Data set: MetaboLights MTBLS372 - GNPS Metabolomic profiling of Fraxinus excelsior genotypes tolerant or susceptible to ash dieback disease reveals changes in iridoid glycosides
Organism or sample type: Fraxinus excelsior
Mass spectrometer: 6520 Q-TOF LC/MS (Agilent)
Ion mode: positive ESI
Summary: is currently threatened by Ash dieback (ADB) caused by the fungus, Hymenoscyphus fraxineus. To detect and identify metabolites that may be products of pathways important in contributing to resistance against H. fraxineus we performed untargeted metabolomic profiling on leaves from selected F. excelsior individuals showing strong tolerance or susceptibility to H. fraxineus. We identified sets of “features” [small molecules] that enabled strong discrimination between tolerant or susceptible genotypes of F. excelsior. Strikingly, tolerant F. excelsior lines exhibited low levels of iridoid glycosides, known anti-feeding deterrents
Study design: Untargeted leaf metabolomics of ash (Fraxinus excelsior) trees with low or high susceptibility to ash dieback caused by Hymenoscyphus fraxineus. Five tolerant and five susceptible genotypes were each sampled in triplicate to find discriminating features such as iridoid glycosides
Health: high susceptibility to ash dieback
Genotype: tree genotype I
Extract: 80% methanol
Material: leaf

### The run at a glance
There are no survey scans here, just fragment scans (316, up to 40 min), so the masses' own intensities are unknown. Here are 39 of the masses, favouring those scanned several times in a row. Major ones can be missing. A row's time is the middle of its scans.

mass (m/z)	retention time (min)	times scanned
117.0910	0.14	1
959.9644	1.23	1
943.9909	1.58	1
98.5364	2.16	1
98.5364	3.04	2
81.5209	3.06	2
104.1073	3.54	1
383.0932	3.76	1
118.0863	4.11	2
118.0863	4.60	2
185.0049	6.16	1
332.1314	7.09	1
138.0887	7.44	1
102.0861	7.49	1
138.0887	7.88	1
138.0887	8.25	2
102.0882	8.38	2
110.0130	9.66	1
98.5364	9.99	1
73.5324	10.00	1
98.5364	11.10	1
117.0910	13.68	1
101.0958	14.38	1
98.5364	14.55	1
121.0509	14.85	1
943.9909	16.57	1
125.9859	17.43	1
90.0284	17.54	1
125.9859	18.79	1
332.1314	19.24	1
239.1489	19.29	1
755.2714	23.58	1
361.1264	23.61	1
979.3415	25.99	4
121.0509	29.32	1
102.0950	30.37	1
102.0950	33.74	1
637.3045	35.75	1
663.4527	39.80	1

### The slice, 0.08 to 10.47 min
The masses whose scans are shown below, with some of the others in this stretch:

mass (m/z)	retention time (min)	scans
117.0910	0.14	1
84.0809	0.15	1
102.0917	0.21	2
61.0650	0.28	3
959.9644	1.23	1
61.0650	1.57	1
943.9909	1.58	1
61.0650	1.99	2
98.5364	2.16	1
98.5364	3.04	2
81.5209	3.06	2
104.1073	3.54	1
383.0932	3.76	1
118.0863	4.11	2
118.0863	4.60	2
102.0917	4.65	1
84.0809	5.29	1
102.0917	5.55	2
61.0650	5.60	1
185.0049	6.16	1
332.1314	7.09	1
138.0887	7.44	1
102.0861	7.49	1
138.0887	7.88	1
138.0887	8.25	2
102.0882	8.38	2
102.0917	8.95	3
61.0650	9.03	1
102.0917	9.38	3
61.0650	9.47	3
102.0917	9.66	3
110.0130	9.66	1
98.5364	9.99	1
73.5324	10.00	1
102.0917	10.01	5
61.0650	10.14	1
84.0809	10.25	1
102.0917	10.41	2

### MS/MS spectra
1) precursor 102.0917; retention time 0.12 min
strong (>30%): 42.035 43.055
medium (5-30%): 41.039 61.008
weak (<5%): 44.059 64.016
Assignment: Tentative composition C5H12NO+.
Peak assignments: 41.039 C3H5+ | 43.055 C3H7+

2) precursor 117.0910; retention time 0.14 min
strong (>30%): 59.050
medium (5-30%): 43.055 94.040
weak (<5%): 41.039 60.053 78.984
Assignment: The ion is C6H13O2+.
Peak assignments: 43.055 C3H7+ | 59.050 C3H7O+

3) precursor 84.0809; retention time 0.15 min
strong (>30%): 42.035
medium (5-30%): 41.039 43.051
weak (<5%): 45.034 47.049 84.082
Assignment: C5H10N+; most likely C5H9N as [M+H]+. No structure assigned.
Peak assignments: 41.039 C3H5+ | 42.035 C2H4N+
Candidates for C5H9N [M+H]+, with the chance of each: Isovaleronitrile, CC(C)CC#N: 0.16 | none of these: 0.84

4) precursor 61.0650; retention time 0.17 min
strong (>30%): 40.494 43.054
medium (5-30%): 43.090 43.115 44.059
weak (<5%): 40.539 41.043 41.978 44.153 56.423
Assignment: Tentative composition C3H9O+. A better scan would help confirm this.
Peak assignments: 43.054 C3H7+
Candidates for C3H8O [M+H]+, with the chance of each: propan-2-ol, CC(C)O: 0.21 | Methoxyethane, CCOC: 0.06 | none of these: 0.73

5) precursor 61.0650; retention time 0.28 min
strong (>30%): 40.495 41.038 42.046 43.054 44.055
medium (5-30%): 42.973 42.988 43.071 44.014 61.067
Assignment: C3H9O+; most likely C3H8O as [M+H]+. No structure assigned.

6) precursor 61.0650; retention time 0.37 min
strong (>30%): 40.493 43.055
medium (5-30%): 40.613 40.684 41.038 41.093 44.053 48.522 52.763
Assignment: Tentative composition C3H9O+. A better scan would help confirm this.

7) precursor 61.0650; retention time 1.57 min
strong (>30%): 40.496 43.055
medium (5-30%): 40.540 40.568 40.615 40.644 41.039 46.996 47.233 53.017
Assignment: The ion is C3H9O+. Some main peaks are unassigned, so the spectrum may be mixed.

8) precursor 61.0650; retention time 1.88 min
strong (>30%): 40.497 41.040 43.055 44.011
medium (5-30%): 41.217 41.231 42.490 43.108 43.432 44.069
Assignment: The ion is C3H9O+. A better scan would help confirm this.

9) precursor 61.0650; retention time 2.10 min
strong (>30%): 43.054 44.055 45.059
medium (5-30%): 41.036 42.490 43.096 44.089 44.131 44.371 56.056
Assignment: Tentative composition C3H9O+. Some main peaks are unassigned, so the spectrum may be mixed.

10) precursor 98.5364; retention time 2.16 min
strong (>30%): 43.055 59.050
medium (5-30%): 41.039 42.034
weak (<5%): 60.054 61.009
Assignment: Formula: undetermined. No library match.

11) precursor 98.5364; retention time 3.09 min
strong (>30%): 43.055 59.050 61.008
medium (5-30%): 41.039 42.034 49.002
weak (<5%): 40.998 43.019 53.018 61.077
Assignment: Formula: undetermined. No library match.

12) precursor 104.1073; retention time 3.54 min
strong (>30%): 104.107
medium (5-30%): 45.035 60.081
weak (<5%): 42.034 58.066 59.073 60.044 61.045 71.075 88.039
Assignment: Best structure, with high confidence: Choline, C[N+](C)(C)CCO (C5H14NO, [M]+).
Peak assignments: 42.034 C2H4N+ | 58.066 C3H8N+ dimethyliminium | 60.044 C2H6NO+ | 60.081 C3H10N+ protonated trimethylamine | 104.107 C5H14NO+ precursor
Candidates for C5H14NO [M]+, with the chance of each: Choline, C[N+](C)(C)CCO: 0.93 | none of these: 0.07

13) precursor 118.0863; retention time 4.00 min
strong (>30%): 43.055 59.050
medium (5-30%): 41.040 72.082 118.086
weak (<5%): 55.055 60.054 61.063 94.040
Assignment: Tentative composition C5H12NO2+. This spectrum alone may not be enough to confirm it.
Peak assignments: 59.050 C3H7O+ | 118.086 C5H12NO2+ precursor

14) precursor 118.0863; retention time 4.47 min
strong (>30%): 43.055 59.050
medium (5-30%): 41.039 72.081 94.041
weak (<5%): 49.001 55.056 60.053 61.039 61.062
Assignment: The ion is C5H12NO2+.
Peak assignments: 41.039 C3H5+ | 43.055 C3H7+ | 59.050 C3H7O+ | 72.081 C4H10N+

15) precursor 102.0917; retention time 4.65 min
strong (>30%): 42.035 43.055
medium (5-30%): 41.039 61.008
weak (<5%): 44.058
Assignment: Tentative composition C5H12NO+.
Peak assignments: 41.039 C3H5+ | 43.055 C3H7+

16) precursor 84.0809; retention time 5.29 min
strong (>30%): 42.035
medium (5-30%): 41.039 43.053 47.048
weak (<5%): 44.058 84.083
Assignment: C5H10N+; most likely C5H9N as [M+H]+. No structure assigned. Class: Organonitrogen compounds.
Peak assignments: 41.039 C3H5+ | 42.035 C2H4N+
Candidates for C5H9N [M+H]+, with the chance of each: Isovaleronitrile, CC(C)CC#N: 0.20 | none of these: 0.80

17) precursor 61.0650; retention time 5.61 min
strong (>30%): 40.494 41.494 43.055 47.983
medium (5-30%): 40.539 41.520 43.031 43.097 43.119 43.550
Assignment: C3H9O+; most likely C3H8O as [M+H]+. No structure assigned. Some main peaks are unassigned, so the spectrum may be mixed.

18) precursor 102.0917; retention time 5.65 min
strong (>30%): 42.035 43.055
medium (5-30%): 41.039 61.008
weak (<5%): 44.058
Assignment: Tentative composition C5H12NO+.
Peak assignments: 41.039 C3H5+ | 42.035 C2H4N+ | 43.055 C3H7+

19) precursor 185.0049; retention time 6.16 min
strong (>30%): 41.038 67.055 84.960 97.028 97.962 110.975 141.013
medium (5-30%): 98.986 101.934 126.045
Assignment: Formula: undetermined. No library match.

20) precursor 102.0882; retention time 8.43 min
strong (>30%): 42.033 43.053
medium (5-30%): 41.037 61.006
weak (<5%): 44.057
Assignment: Fragments with one fitting formula: 42.033 C2H4N+. Formula: undetermined. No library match.

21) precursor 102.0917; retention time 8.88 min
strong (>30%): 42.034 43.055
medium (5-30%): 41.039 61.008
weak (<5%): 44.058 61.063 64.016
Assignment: Tentative composition C5H12NO+.
Peak assignments: 41.039 C3H5+ | 42.034 C2H4N+ | 43.055 C3H7+

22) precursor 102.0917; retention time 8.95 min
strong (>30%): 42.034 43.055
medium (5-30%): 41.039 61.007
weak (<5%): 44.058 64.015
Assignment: Tentative composition C5H12NO+.
Peak assignments: 41.039 C3H5+ | 42.034 C2H4N+ | 43.055 C3H7+

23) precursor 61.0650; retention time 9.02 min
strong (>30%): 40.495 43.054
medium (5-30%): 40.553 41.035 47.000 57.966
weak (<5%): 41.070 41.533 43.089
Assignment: Tentative composition C3H9O+. A better scan would help confirm this. Some main peaks are unassigned, so the spectrum may be mixed.

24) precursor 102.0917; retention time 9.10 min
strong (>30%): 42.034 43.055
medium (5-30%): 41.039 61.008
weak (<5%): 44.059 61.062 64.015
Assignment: Tentative composition C5H12NO+.
Peak assignments: 41.039 C3H5+ | 42.034 C2H4N+ | 43.055 C3H7+

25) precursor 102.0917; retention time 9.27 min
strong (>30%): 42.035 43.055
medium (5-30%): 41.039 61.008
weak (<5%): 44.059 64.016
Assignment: Tentative composition C5H12NO+.
Peak assignments: 41.039 C3H5+ | 42.035 C2H4N+ | 43.055 C3H7+

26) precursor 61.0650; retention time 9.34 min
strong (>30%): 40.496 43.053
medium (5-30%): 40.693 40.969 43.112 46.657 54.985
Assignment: Tentative composition C3H9O+.
Peak assignments: 43.053 C3H7+
Candidates for C3H8O [M+H]+, with the chance of each: Methoxyethane, CCOC: 0.14 | propan-2-ol, CC(C)O: 0.08 | 1-propanol, CCCO: 0.03 | none of these: 0.75

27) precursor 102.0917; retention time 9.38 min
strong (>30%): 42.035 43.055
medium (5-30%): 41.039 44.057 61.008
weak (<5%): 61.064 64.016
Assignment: Tentative composition C5H12NO+.
Peak assignments: 41.039 C3H5+ | 42.035 C2H4N+ | 43.055 C3H7+

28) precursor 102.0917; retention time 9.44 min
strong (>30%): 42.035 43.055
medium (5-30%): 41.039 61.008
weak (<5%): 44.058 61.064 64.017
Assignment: Tentative composition C5H12NO+.
Peak assignments: 41.039 C3H5+ | 43.055 C3H7+

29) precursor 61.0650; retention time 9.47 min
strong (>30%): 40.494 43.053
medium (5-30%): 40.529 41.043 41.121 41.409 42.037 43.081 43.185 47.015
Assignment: Tentative composition C3H9O+. A better scan would help confirm this. Some main peaks are unassigned, so the spectrum may be mixed.

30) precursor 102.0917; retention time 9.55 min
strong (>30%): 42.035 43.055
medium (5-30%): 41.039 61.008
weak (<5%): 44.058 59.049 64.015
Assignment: Tentative composition C5H12NO+.
Peak assignments: 41.039 C3H5+ | 42.035 C2H4N+ | 43.055 C3H7+

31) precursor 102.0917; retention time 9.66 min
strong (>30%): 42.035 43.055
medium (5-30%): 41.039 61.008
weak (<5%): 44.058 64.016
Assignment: Tentative composition C5H12NO+.
Peak assignments: 41.039 C3H5+ | 42.035 C2H4N+ | 43.055 C3H7+

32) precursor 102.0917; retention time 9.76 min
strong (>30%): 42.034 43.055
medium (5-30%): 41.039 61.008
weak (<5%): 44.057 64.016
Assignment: Tentative composition C5H12NO+.
Peak assignments: 41.039 C3H5+ | 42.034 C2H4N+ | 43.055 C3H7+

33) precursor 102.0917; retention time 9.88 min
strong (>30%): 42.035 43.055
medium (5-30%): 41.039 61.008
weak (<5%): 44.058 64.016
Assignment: Tentative composition C5H12NO+.
Peak assignments: 41.039 C3H5+ | 42.035 C2H4N+ | 43.055 C3H7+

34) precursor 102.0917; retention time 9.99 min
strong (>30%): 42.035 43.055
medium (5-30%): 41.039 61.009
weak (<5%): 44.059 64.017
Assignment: Tentative composition C5H12NO+.
Peak assignments: 41.039 C3H5+ | 42.035 C2H4N+ | 43.055 C3H7+

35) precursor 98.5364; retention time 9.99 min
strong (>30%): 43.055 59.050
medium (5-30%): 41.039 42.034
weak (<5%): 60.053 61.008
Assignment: Formula: undetermined. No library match.

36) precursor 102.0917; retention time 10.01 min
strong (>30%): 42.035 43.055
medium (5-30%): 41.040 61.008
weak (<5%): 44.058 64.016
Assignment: Tentative composition C5H12NO+.
Peak assignments: 41.040 C3H5+ | 42.035 C2H4N+ | 43.055 C3H7+

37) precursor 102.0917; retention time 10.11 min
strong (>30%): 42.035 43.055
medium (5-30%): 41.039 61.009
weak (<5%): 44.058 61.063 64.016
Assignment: Tentative composition C5H12NO+.
Peak assignments: 41.039 C3H5+ | 42.035 C2H4N+ | 43.055 C3H7+

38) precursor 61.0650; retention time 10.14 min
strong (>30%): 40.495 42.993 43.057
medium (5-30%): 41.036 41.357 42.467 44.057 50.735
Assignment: Tentative composition C3H9O+. Some main peaks are unassigned, so the spectrum may be mixed.

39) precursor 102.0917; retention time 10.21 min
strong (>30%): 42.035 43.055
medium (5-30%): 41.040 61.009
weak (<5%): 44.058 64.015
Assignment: Tentative composition C5H12NO+.
Peak assignments: 41.040 C3H5+ | 43.055 C3H7+

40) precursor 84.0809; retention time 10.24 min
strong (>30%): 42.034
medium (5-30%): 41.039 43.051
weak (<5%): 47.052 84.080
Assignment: C5H10N+; most likely C5H9N as [M+H]+. No structure assigned. Class: Organonitrogen compounds.
Peak assignments: 41.039 C3H5+ | 42.034 C2H4N+ | 84.080 C5H10N+ precursor
Candidates for C5H9N [M+H]+, with the chance of each: Isovaleronitrile, CC(C)CC#N: 0.20 | none of these: 0.80

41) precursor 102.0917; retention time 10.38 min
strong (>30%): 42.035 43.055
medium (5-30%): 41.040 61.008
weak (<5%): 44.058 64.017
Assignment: Tentative composition C5H12NO+.
Peak assignments: 41.040 C3H5+ | 42.035 C2H4N+ | 43.055 C3H7+

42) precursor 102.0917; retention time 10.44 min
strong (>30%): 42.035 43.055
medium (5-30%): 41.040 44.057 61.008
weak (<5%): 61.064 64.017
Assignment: Tentative composition C5H12NO+.
Peak assignments: 42.035 C2H4N+ | 43.055 C3H7+

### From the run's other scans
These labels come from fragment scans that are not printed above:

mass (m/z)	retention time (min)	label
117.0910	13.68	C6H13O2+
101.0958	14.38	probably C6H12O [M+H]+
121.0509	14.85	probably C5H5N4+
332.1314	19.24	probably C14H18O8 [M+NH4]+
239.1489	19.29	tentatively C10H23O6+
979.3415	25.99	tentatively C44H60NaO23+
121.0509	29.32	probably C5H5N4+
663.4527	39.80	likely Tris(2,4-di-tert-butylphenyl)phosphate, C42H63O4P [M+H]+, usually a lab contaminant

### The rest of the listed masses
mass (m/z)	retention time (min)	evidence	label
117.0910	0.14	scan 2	C6H13O2+
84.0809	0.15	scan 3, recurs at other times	probably C5H9N [M+H]+ (perhaps background, or a peak's tail)
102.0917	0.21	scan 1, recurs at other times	tentatively C5H12NO+ (perhaps background, or a peak's tail)
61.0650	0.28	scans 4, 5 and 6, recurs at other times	probably C3H8O [M+H]+ (perhaps background, or a peak's tail)
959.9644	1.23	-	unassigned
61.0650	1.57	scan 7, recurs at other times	probably C3H9O+ (the spectrum may be mixed) (perhaps background, or a peak's tail)
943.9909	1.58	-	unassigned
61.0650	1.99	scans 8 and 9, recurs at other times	probably C3H9O+ (perhaps background, or a peak's tail)
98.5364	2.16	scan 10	unassigned
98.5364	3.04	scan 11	unassigned
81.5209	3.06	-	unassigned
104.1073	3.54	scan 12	Choline, C5H14NO [M]+
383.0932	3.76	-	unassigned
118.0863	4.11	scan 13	tentatively C5H12NO2+
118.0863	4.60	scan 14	C5H12NO2+
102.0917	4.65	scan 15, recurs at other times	tentatively C5H12NO+ (perhaps background, or a peak's tail)
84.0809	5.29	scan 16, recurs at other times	probably C5H9N [M+H]+ (perhaps background, or a peak's tail)
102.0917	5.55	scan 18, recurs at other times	tentatively C5H12NO+ (perhaps background, or a peak's tail)
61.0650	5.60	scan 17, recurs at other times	probably C3H8O [M+H]+ (the spectrum may be mixed) (perhaps background, or a peak's tail)
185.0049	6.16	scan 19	unassigned
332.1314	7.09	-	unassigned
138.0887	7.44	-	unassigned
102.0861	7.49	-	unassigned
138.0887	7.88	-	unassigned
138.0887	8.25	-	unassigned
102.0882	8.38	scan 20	unassigned
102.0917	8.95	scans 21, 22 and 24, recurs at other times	tentatively C5H12NO+ (perhaps background, or a peak's tail)
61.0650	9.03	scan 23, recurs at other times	tentatively C3H9O+ (the spectrum may be mixed) (perhaps background, or a peak's tail)
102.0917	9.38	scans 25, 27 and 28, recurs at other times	tentatively C5H12NO+ (perhaps background, or a peak's tail)
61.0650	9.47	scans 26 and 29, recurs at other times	tentatively C3H9O+ (perhaps background, or a peak's tail)
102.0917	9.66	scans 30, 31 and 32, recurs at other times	tentatively C5H12NO+ (perhaps background, or a peak's tail)
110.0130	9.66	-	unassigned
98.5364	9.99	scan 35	unassigned
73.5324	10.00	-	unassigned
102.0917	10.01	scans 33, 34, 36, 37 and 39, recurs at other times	tentatively C5H12NO+ (perhaps background, or a peak's tail)
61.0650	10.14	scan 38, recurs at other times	tentatively C3H9O+ (the spectrum may be mixed) (perhaps background, or a peak's tail)
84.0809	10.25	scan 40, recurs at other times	probably C5H9N [M+H]+ (perhaps background, or a peak's tail)
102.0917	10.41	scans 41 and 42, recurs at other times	tentatively C5H12NO+ (perhaps background, or a peak's tail)
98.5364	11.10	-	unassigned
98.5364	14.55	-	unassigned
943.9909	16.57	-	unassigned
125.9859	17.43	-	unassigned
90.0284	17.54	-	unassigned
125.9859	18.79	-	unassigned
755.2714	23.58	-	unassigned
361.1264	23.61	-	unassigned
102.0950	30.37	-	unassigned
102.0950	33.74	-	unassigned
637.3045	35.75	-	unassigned